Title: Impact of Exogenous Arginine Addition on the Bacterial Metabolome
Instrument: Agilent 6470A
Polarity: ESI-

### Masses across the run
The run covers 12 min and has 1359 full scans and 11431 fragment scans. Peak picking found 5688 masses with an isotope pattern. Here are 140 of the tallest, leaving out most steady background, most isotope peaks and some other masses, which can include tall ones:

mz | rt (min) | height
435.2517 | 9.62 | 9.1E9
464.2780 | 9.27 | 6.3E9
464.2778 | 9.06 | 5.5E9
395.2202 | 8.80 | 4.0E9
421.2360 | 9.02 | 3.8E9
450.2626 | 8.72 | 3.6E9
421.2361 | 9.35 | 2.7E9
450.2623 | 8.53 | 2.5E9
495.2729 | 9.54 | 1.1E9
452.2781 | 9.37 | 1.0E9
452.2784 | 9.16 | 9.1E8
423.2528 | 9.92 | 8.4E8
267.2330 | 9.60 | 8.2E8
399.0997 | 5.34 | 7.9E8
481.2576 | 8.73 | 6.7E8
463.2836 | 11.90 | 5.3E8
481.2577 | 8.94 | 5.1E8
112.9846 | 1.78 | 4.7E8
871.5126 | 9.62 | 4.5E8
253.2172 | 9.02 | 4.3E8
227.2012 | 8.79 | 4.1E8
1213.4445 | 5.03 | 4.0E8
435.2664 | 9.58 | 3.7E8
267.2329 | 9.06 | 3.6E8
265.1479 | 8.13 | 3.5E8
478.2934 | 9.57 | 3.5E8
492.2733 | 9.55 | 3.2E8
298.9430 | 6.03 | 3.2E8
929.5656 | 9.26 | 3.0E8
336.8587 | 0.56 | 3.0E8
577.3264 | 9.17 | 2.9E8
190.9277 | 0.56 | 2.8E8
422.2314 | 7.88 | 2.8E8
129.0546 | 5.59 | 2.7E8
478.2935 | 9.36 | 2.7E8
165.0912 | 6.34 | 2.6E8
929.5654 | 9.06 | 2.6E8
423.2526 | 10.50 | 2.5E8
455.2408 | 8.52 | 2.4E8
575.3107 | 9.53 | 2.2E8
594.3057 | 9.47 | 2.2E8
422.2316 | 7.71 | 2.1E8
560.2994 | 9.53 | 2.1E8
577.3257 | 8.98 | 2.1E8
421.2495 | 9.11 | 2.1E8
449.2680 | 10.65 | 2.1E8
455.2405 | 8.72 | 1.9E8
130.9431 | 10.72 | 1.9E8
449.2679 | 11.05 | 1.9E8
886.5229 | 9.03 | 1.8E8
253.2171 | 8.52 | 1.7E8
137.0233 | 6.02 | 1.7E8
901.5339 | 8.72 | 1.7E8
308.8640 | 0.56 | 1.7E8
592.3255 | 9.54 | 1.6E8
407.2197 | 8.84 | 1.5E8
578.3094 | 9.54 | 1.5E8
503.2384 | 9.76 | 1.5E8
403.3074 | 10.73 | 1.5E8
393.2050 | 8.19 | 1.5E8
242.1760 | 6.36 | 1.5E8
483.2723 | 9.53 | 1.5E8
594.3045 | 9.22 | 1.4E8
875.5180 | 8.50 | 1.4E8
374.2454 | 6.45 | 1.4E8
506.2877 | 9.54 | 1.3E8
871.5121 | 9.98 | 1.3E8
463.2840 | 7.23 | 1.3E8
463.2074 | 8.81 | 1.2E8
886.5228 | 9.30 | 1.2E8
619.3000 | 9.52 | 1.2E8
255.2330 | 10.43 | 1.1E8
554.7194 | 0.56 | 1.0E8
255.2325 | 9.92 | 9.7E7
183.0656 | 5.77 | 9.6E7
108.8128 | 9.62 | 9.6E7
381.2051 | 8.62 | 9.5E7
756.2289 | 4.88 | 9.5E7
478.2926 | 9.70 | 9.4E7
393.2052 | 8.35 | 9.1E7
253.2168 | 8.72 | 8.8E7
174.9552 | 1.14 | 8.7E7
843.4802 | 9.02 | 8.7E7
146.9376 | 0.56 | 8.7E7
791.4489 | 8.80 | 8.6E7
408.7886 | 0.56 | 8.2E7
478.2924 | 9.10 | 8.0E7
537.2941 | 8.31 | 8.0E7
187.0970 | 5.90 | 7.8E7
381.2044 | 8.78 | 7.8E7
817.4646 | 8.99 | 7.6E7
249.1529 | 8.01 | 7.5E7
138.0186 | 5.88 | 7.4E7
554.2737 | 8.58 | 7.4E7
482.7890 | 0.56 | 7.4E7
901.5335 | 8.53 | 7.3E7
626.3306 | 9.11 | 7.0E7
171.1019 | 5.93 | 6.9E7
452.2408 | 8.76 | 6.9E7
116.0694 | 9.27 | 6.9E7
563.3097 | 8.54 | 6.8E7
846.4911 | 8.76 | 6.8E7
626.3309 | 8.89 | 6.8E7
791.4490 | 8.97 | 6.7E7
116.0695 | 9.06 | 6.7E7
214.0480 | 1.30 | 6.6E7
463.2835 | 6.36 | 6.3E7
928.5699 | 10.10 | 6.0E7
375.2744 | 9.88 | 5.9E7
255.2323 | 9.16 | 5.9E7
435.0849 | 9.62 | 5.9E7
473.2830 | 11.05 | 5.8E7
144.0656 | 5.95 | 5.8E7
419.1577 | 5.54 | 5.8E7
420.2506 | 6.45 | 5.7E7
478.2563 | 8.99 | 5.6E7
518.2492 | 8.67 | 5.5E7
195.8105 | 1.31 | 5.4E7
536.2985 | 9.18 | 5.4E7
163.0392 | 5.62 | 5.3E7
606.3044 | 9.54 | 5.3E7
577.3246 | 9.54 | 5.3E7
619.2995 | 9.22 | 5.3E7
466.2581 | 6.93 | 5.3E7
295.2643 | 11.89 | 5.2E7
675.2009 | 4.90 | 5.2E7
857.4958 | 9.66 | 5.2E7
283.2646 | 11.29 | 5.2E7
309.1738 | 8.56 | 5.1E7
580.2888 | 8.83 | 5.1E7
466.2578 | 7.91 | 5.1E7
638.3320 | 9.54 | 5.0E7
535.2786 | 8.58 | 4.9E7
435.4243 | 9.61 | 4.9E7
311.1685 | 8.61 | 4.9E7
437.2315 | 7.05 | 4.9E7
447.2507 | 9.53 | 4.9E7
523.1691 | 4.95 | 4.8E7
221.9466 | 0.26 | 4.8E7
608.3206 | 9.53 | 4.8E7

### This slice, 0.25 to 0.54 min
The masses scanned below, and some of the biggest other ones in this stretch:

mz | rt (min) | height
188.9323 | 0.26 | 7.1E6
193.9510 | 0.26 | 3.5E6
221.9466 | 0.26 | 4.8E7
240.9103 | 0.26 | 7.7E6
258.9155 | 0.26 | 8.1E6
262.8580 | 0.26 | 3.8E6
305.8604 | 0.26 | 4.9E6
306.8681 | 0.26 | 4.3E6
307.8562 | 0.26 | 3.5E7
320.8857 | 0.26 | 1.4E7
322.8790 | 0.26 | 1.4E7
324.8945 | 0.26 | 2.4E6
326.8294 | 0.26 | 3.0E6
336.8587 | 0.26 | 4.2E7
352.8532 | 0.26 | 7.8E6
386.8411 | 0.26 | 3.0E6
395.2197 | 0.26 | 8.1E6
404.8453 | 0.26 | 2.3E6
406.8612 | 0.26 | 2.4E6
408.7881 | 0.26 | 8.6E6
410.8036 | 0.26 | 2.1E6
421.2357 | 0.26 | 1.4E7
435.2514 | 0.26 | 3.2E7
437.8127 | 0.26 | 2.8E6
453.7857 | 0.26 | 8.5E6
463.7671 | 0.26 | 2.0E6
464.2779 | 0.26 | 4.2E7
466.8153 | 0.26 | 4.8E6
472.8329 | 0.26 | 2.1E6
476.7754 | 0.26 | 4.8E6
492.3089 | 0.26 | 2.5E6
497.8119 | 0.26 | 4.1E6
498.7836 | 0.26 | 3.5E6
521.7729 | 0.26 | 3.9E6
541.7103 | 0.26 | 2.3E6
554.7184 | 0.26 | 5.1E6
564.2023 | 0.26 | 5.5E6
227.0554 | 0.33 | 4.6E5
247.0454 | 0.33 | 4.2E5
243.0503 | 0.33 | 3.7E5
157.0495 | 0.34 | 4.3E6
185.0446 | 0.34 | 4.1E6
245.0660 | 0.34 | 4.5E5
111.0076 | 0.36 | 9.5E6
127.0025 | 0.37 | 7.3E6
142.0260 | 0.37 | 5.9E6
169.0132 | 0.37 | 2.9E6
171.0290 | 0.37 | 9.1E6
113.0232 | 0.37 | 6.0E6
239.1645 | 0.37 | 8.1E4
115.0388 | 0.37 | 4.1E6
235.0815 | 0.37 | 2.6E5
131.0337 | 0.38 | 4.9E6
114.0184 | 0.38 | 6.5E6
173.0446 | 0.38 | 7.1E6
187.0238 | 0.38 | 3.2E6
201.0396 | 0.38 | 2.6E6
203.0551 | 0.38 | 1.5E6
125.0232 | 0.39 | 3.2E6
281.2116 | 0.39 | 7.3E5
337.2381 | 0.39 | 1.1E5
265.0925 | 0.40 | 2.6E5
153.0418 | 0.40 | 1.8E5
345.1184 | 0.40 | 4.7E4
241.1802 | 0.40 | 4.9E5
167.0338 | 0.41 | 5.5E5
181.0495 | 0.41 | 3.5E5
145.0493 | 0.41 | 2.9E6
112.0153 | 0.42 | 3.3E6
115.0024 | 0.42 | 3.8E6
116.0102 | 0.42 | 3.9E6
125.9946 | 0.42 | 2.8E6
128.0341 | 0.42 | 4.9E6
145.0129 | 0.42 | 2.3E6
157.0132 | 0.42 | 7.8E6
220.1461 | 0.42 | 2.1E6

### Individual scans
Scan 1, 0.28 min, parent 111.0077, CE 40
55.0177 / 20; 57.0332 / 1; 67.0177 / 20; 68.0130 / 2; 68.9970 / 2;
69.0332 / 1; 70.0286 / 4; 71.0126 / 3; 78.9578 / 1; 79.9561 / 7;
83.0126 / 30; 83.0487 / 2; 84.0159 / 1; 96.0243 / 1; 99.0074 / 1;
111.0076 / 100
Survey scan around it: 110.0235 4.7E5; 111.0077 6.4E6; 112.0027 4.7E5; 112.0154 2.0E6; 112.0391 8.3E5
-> Tentative composition C5H3O3-.
Chance of each structure for C5H4O3 [M-H]-:
  3-hydroxy-2H-pyran-2-one, O=c1occcc1O, p=17%
  3-Hydroxy-4H-pyran-4-one, O=c1ccocc1O, p=9%
  2-oxopenta-3,4-dienoic acid, C=C=CC(=O)C(=O)O, p=3%
  something else, p=71%
Fragment ions:
  55.0177 C3H3O- (C2O2 lost)
  67.0177 C4H3O- (CO2 lost)
  68.9970 C3HO2- (C2H2O lost)
  83.0126 C4H3O2- (CO lost)
  111.0076 precursor

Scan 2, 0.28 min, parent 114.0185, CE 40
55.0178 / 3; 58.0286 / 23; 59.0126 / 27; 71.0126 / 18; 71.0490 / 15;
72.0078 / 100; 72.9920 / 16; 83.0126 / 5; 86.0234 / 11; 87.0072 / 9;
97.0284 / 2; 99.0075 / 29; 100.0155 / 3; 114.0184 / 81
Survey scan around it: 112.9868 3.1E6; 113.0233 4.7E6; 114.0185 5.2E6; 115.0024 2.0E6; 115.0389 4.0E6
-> Precursor loses CO to 86.0234, C2H2O to 72.0078, HNCO to 71.0126.

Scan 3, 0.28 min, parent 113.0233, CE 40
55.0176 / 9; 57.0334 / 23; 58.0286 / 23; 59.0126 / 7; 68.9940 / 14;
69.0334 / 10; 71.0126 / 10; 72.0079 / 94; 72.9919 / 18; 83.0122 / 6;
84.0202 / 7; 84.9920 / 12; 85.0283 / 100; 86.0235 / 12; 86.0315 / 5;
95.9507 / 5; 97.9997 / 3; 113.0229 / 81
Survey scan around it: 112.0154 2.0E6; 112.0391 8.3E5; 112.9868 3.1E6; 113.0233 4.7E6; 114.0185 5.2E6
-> Precursor loses CO to 85.0283. The spectrum may be mixed.

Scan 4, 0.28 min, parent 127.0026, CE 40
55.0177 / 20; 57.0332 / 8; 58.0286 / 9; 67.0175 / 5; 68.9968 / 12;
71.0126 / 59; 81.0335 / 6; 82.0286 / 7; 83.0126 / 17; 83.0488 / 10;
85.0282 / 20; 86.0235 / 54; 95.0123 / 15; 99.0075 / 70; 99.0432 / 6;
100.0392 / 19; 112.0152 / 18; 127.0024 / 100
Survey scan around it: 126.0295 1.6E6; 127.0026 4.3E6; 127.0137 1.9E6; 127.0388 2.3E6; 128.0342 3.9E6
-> Ion C5H3O4-, likely [M-H]- of C5H4O4; structure open. The spectrum may be mixed.
Fragment ions:
  55.0177 C3H3O- (C2O3 lost)
  68.9968 C3HO2- (C2H2O2 lost)
  71.0126 C3H3O2- (C2O2 lost)
  83.0126 C4H3O2- (CO2 lost)
  99.0075 C4H3O3- (CO lost)
  127.0024 precursor

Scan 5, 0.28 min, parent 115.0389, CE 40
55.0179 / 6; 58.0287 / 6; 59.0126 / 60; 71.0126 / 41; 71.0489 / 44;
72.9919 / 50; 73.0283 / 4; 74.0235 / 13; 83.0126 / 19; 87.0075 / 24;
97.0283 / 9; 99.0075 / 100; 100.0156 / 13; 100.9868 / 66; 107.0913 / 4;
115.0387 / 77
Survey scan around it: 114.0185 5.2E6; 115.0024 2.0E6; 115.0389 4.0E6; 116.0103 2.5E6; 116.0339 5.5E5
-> Tentative composition C5H7O3-.
Fragment ions:
  55.0179 C3H3O- (C2H4O2 lost)
  59.0126 C2H3O2- (C3H4O lost)
  71.0126 C3H3O2- (C2H4O lost)
  71.0489 C4H7O- (CO2 lost)
  72.9919 C2HO3- (C3H6 lost)
  73.0283 C3H5O2- (C2H2O lost)
  83.0126 C4H3O2- (CH4O lost)
  87.0075 C3H3O3- (C2H4 lost)
  97.0283 C5H5O2- (H2O lost)
  99.0075 C4H3O3- (CH4 lost)
  115.0387 precursor

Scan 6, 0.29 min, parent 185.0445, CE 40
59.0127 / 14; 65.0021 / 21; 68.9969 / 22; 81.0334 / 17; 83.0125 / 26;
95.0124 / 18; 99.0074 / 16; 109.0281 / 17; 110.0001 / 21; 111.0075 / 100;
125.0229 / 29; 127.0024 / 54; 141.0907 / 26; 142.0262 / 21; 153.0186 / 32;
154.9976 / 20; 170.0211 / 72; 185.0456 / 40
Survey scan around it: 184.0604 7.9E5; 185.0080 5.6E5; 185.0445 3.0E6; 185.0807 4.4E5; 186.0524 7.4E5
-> Tentative composition C8H9O5-.
Fragment ions:
  59.0127 C2H3O2- (C6H6O3 lost)
  65.0021 C4HO- (C4H8O4 lost)
  68.9969 C3HO2- (C5H8O3 lost)
  81.0334 C5H5O- (C3H4O4 lost)
  83.0125 C4H3O2- (C4H6O3 lost)
  95.0124 C5H3O2- (C3H6O3 lost)
  99.0074 C4H3O3- (C4H6O2 lost)
  109.0281 C6H5O2- (C2H4O3 lost)
  111.0075 C5H3O3- (C3H6O2 lost)
  125.0229 C6H5O3- (C2H4O2 lost)
  127.0024 C5H3O4- (C3H6O lost)
  142.0262 C6H6O4-•
  153.0186 C7H5O4- (CH4O lost)
  170.0211 C7H6O5-•
  185.0456 precursor

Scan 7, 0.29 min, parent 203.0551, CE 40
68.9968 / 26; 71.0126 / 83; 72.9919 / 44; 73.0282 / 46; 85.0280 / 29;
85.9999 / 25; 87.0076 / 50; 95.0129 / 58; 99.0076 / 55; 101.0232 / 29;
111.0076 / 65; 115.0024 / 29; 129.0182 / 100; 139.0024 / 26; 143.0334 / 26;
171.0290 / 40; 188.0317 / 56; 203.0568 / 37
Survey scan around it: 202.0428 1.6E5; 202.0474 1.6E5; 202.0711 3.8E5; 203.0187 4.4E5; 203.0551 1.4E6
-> Tentative composition C8H11O6-.
Fragment ions:
  68.9968 C3HO2- (C5H10O4 lost)
  71.0126 C3H3O2- (C5H8O4 lost)
  72.9919 C2HO3- (C6H10O3 lost)
  73.0282 C3H5O2- (C5H6O4 lost)
  85.0280 C4H5O2- (C4H6O4 lost)
  87.0076 C3H3O3- (C5H8O3 lost)
  95.0129 C5H3O2- (C3H8O4 lost)
  99.0076 C4H3O3- (C4H8O3 lost)
  101.0232 C4H5O3- (C4H6O3 lost)
  111.0076 C5H3O3- (C3H8O3 lost)
  115.0024 C4H3O4- (C4H8O2 lost)
  129.0182 C5H5O4- (C3H6O2 lost)
  143.0334 C6H7O4- (C2H4O2 lost)
  171.0290 C7H7O5- (CH4O lost)
  188.0317 C7H8O6-•
  203.0568 precursor

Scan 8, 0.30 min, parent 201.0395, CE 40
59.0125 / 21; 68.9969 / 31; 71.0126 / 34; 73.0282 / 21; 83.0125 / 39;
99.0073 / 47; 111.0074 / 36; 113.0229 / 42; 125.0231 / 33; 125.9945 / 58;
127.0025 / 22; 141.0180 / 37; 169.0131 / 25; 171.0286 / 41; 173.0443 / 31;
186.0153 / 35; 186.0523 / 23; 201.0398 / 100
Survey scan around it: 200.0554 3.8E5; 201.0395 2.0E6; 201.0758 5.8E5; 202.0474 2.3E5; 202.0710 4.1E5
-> Tentative composition C8H9O6-.
Fragment ions:
  59.0125 C2H3O2- (C6H6O4 lost)
  68.9969 C3HO2- (C5H8O4 lost)
  71.0126 C3H3O2- (C5H6O4 lost)
  73.0282 C3H5O2- (C5H4O4 lost)
  83.0125 C4H3O2- (C4H6O4 lost)
  99.0073 C4H3O3- (C4H6O3 lost)
  111.0074 C5H3O3- (C3H6O3 lost)
  113.0229 C5H5O3- (C3H4O3 lost)
  125.0231 C6H5O3- (C2H4O3 lost)
  127.0025 C5H3O4- (C3H6O2 lost)
  141.0180 C6H5O4- (C2H4O2 lost)
  169.0131 C7H5O5- (CH4O lost)
  171.0286 C7H7O5- (CH2O lost)
  173.0443 C7H9O5- (CO lost)
  186.0153 C7H6O6-•
  201.0398 precursor

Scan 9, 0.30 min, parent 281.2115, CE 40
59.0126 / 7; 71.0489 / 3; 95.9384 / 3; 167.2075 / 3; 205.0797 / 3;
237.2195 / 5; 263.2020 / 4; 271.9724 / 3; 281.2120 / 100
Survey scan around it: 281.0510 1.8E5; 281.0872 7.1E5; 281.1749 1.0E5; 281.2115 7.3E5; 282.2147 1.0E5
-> Tentative composition C17H29O3-. The spectrum may be mixed.

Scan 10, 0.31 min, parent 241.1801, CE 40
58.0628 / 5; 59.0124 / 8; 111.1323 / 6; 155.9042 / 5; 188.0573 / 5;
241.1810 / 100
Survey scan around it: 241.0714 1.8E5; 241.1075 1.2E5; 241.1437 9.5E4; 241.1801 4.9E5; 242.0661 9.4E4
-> Tentative composition C14H25O3-. A better scan would help confirm this. The spectrum may be mixed.

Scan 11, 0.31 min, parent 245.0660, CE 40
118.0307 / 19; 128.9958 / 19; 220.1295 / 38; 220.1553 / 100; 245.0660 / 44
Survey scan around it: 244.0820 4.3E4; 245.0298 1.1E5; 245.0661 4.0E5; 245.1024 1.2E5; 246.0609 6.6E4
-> Tentative composition C10H13O7-. This ion alone may not settle the call. Some main peaks are unassigned, so the spectrum may be mixed.

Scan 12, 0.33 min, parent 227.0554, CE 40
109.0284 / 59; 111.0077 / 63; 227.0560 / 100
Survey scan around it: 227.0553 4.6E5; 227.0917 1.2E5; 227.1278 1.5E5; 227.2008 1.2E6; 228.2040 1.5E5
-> Tentative composition C10H11O6-. This ion alone may not settle the call. The spectrum may be mixed.
Fragment ions:
  109.0284 C6H5O2- (C4H6O4 lost)
  111.0077 C5H3O3- (C5H8O3 lost)
  227.0560 precursor

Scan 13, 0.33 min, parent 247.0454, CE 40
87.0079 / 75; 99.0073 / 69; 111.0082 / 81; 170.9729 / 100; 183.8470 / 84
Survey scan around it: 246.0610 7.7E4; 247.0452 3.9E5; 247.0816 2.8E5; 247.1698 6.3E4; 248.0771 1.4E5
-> Tentative composition C9H11O8-.
Fragment ions:
  87.0079 C3H3O3- (C6H8O5 lost)
  99.0073 C4H3O3- (C5H8O5 lost)
  111.0082 C5H3O3- (C4H8O5 lost)

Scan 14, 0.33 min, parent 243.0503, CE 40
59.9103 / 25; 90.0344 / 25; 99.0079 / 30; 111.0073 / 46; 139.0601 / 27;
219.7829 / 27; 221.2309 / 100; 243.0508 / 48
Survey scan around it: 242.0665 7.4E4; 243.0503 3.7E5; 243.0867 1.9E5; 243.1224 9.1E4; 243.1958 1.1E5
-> The ion is C10H11O7-. A better scan would help confirm this. The spectrum may be mixed.

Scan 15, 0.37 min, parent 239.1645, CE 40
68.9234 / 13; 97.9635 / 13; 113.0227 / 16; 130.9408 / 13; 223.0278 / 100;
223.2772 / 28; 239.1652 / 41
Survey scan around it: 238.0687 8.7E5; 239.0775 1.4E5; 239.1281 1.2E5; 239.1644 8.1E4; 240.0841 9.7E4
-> Tentative composition C14H23O3-. Some main peaks are unassigned, so the spectrum may be mixed. The spectrum may be mixed.

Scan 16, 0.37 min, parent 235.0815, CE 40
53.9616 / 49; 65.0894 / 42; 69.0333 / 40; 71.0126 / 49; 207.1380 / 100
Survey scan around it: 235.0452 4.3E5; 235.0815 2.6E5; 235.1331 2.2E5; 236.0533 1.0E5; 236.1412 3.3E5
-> Tentative composition C9H15O7-. The spectrum may be mixed.

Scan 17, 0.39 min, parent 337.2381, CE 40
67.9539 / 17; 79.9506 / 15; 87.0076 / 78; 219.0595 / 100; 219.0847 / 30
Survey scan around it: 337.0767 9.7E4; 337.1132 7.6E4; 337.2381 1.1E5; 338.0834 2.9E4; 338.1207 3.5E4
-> The ion is C20H33O4-. Some main peaks are unassigned, so the spectrum may be mixed. The spectrum may be mixed.

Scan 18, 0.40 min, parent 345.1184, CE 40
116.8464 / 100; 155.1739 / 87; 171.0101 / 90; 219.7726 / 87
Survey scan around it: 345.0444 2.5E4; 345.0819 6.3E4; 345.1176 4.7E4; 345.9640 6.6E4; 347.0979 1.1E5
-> Tentative composition C15H21O9-. This ion alone may not settle the call. Some main peaks are unassigned, so the spectrum may be mixed. The spectrum may be mixed.

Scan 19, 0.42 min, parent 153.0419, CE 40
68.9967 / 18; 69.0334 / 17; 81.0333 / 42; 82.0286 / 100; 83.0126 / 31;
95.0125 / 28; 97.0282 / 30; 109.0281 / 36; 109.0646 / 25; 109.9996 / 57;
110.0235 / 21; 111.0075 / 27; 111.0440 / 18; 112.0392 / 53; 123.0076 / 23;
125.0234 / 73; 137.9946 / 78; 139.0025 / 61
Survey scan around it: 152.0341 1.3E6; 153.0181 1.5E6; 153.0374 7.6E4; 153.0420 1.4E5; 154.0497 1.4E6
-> No confident match or formula. The spectrum may be mixed.

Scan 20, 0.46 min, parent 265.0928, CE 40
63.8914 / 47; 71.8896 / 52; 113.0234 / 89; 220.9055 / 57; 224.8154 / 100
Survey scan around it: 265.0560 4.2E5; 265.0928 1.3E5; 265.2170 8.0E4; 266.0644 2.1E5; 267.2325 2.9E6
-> Tentative composition C10H17O8-. A better scan would help confirm this. The spectrum may be mixed.

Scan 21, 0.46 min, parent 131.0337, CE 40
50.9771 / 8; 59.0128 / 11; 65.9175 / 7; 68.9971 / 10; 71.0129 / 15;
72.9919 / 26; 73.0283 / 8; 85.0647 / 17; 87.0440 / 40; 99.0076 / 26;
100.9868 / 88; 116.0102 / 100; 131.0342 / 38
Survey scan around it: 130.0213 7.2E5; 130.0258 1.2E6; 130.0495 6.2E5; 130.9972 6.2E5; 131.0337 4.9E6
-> The ion is C5H7O4-.
Fragment ions:
  59.0128 C2H3O2- (C3H4O2 lost)
  68.9971 C3HO2- (C2H6O2 lost)
  71.0129 C3H3O2- (C2H4O2 lost)
  72.9919 C2HO3- (C3H6O lost)
  73.0283 C3H5O2- (C2H2O2 lost)
  87.0440 C4H7O2- (CO2 lost)
  99.0076 C4H3O3- (CH4O lost)
  100.9868 C3HO4- (C2H6 lost)
  131.0342 precursor

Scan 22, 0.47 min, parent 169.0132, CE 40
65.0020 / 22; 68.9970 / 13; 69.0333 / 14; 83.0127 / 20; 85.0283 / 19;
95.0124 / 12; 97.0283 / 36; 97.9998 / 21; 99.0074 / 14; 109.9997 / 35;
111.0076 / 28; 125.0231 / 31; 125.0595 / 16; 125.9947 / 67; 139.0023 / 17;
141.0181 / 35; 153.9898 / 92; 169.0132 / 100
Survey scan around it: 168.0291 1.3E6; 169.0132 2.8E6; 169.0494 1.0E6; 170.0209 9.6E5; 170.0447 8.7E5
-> The ion is C7H5O5-.
Fragment ions:
  65.0020 C4HO- (C3H4O4 lost)
  68.9970 C3HO2- (C4H4O3 lost)
  69.0333 C4H5O- (C3O4 lost)
  83.0127 C4H3O2- (C3H2O3 lost)
  85.0283 C4H5O2- (C3O3 lost)
  95.0124 C5H3O2- (C2H2O3 lost)
  97.0283 C5H5O2- (C2O3 lost)
  97.9998 C4H2O3-•
  99.0074 C4H3O3- (C3H2O2 lost)
  111.0076 C5H3O3- (C2H2O2 lost)
  125.0231 C6H5O3- (CO2 lost)
  141.0181 C6H5O4- (CO lost)
  169.0132 precursor

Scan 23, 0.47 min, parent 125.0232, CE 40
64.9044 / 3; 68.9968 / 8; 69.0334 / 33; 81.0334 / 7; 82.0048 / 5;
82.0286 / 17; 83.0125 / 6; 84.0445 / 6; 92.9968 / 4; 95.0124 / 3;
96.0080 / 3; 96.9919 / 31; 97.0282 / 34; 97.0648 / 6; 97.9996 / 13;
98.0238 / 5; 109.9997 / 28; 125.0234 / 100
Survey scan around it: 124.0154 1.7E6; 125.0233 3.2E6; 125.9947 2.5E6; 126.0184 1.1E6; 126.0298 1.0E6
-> Ion C6H5O3-, likely [M-H]- of C6H6O3; structure open.
Chance of each structure for C6H6O3 [M-H]-:
  Hydroxyquinol, Oc1ccc(O)c(O)c1, p=12%
  something else, p=88%
Fragment ions:
  68.9968 C3HO2- (C3H4O lost)
  69.0334 C4H5O- (C2O2 lost)
  81.0334 C5H5O- (CO2 lost)
  82.0048 C4H2O2-•
  83.0125 C4H3O2- (C2H2O lost)
  95.0124 C5H3O2- (CH2O lost)
  96.9919 C4HO3- (C2H4 lost)
  97.0282 C5H5O2- (CO lost)
  97.9996 C4H2O3-•
  125.0234 precursor

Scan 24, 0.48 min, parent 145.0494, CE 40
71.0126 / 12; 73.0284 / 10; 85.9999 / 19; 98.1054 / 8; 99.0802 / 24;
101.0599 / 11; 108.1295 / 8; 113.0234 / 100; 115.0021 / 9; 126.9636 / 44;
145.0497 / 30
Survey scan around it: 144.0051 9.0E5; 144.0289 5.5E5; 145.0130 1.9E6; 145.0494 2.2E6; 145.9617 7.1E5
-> The ion is C6H9O4-.
Fragment ions:
  71.0126 C3H3O2- (C3H6O2 lost)
  73.0284 C3H5O2- (C3H4O2 lost)
  101.0599 C5H9O2- (CO2 lost)
  113.0234 C5H5O3- (CH4O lost)
  115.0021 C4H3O4- (C2H6 lost)
  145.0497 precursor

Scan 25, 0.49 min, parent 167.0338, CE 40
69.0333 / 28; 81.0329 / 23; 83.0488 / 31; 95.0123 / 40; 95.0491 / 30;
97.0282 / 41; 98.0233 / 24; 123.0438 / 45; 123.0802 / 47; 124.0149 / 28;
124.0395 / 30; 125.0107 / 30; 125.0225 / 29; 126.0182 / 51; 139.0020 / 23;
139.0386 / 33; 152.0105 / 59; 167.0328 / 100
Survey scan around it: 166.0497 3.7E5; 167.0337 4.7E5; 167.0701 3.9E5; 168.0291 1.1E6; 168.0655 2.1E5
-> Tentative composition C8H7O4-. A better scan would help confirm this. The spectrum may be mixed.
Fragment ions:
  69.0333 C4H5O- (C4H2O3 lost)
  83.0488 C5H7O- (C3O3 lost)
  95.0123 C5H3O2- (C3H4O2 lost)
  95.0491 C6H7O- (C2O3 lost)
  97.0282 C5H5O2- (C3H2O2 lost)
  123.0438 C7H7O2- (CO2 lost)
  124.0149 C6H4O3-•
  139.0386 C7H7O3- (CO lost)
  152.0105 C7H4O4-•
  167.0328 precursor

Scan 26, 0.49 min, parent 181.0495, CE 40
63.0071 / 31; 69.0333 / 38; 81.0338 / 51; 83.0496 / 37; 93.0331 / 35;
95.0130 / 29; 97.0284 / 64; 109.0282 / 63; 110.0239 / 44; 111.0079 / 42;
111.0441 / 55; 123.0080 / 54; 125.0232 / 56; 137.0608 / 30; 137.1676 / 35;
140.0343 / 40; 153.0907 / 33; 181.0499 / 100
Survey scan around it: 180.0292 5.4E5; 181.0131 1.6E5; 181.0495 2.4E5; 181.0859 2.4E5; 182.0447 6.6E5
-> Tentative composition C9H9O4-. The spectrum may be mixed.
Fragment ions:
  69.0333 C4H5O- (C5H4O3 lost)
  81.0338 C5H5O- (C4H4O3 lost)
  83.0496 C5H7O- (C4H2O3 lost)
  93.0331 C6H5O- (C3H4O3 lost)
  95.0130 C5H3O2- (C4H6O2 lost)
  97.0284 C5H5O2- (C4H4O2 lost)
  109.0282 C6H5O2- (C3H4O2 lost)
  111.0079 C5H3O3- (C4H6O lost)
  111.0441 C6H7O2- (C3H2O2 lost)
  125.0232 C6H5O3- (C3H4O lost)
  137.0608 C8H9O2- (CO2 lost)
  181.0499 precursor

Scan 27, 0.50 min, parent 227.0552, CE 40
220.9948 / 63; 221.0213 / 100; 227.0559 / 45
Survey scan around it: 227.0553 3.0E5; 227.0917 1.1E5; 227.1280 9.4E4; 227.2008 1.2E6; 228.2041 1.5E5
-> Tentative composition C10H11O6-. A better scan would help confirm this. The spectrum may be mixed.

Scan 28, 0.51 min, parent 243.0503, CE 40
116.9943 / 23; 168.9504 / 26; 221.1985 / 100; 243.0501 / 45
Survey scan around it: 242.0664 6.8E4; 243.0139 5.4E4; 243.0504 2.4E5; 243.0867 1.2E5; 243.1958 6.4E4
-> Tentative composition C10H11O7-. A better scan would help confirm this. Some main peaks are unassigned, so the spectrum may be mixed. The spectrum may be mixed.

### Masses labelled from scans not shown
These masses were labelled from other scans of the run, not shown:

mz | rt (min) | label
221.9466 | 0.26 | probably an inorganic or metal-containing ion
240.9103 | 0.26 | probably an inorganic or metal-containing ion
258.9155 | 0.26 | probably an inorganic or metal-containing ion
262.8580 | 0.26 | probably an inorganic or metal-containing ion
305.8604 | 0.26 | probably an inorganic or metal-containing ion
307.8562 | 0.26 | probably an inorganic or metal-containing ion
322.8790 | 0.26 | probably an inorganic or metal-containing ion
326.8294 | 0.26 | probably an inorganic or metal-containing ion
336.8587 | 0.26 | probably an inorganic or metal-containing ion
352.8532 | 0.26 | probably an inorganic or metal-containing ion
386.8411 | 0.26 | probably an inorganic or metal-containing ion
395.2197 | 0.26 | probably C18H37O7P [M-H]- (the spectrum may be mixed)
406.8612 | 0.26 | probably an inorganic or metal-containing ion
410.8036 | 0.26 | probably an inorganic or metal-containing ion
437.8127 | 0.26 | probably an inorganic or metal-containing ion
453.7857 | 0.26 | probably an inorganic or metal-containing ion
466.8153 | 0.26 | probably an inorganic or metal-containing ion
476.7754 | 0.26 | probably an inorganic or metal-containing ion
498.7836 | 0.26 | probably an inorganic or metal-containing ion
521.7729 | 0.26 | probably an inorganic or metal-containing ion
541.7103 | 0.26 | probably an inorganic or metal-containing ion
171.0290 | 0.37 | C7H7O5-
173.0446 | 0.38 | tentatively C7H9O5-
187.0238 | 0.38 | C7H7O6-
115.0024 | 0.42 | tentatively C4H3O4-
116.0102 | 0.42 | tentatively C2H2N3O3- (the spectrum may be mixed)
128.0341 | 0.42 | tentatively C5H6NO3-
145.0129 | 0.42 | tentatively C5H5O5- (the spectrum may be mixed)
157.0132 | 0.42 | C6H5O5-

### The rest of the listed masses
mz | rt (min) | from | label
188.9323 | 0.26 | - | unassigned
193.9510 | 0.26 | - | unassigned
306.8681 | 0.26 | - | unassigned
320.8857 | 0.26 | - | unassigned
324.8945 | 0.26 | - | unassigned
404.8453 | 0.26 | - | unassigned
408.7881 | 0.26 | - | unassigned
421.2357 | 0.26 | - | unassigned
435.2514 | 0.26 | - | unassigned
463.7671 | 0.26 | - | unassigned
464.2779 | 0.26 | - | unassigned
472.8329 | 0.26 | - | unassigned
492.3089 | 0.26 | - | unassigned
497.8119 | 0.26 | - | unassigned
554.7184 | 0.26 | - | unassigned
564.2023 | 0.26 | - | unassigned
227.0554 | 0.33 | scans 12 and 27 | tentatively C10H11O6- (the spectrum may be mixed)
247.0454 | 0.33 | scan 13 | tentatively C9H11O8-
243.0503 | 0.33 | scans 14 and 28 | probably C10H11O7- (the spectrum may be mixed)
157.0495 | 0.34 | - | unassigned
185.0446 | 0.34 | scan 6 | tentatively C8H9O5-
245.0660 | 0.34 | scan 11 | tentatively C10H13O7- (the spectrum may be mixed)
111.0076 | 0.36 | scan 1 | tentatively C5H3O3-
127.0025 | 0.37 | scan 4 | probably C5H4O4 [M-H]- (the spectrum may be mixed)
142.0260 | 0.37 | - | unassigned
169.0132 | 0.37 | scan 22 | C7H5O5-
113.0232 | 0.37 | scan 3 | unassigned
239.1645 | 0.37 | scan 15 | tentatively C14H23O3- (the spectrum may be mixed)
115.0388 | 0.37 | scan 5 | tentatively C5H7O3-
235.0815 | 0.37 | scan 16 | tentatively C9H15O7- (the spectrum may be mixed)
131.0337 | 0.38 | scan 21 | C5H7O4-
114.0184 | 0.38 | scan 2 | unassigned
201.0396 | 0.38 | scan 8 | tentatively C8H9O6-
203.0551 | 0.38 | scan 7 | tentatively C8H11O6-
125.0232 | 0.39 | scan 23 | probably C6H6O3 [M-H]-
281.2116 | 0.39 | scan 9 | tentatively C17H29O3- (the spectrum may be mixed)
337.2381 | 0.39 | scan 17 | probably C20H33O4- (the spectrum may be mixed)
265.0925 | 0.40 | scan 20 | tentatively C10H17O8- (the spectrum may be mixed)
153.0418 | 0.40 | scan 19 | unassigned
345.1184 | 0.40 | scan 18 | tentatively C15H21O9- (the spectrum may be mixed)
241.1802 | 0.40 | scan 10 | tentatively C14H25O3- (the spectrum may be mixed)
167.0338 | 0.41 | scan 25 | tentatively C8H7O4- (the spectrum may be mixed)
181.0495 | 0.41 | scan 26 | tentatively C9H9O4- (the spectrum may be mixed)
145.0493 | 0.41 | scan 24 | C6H9O4-
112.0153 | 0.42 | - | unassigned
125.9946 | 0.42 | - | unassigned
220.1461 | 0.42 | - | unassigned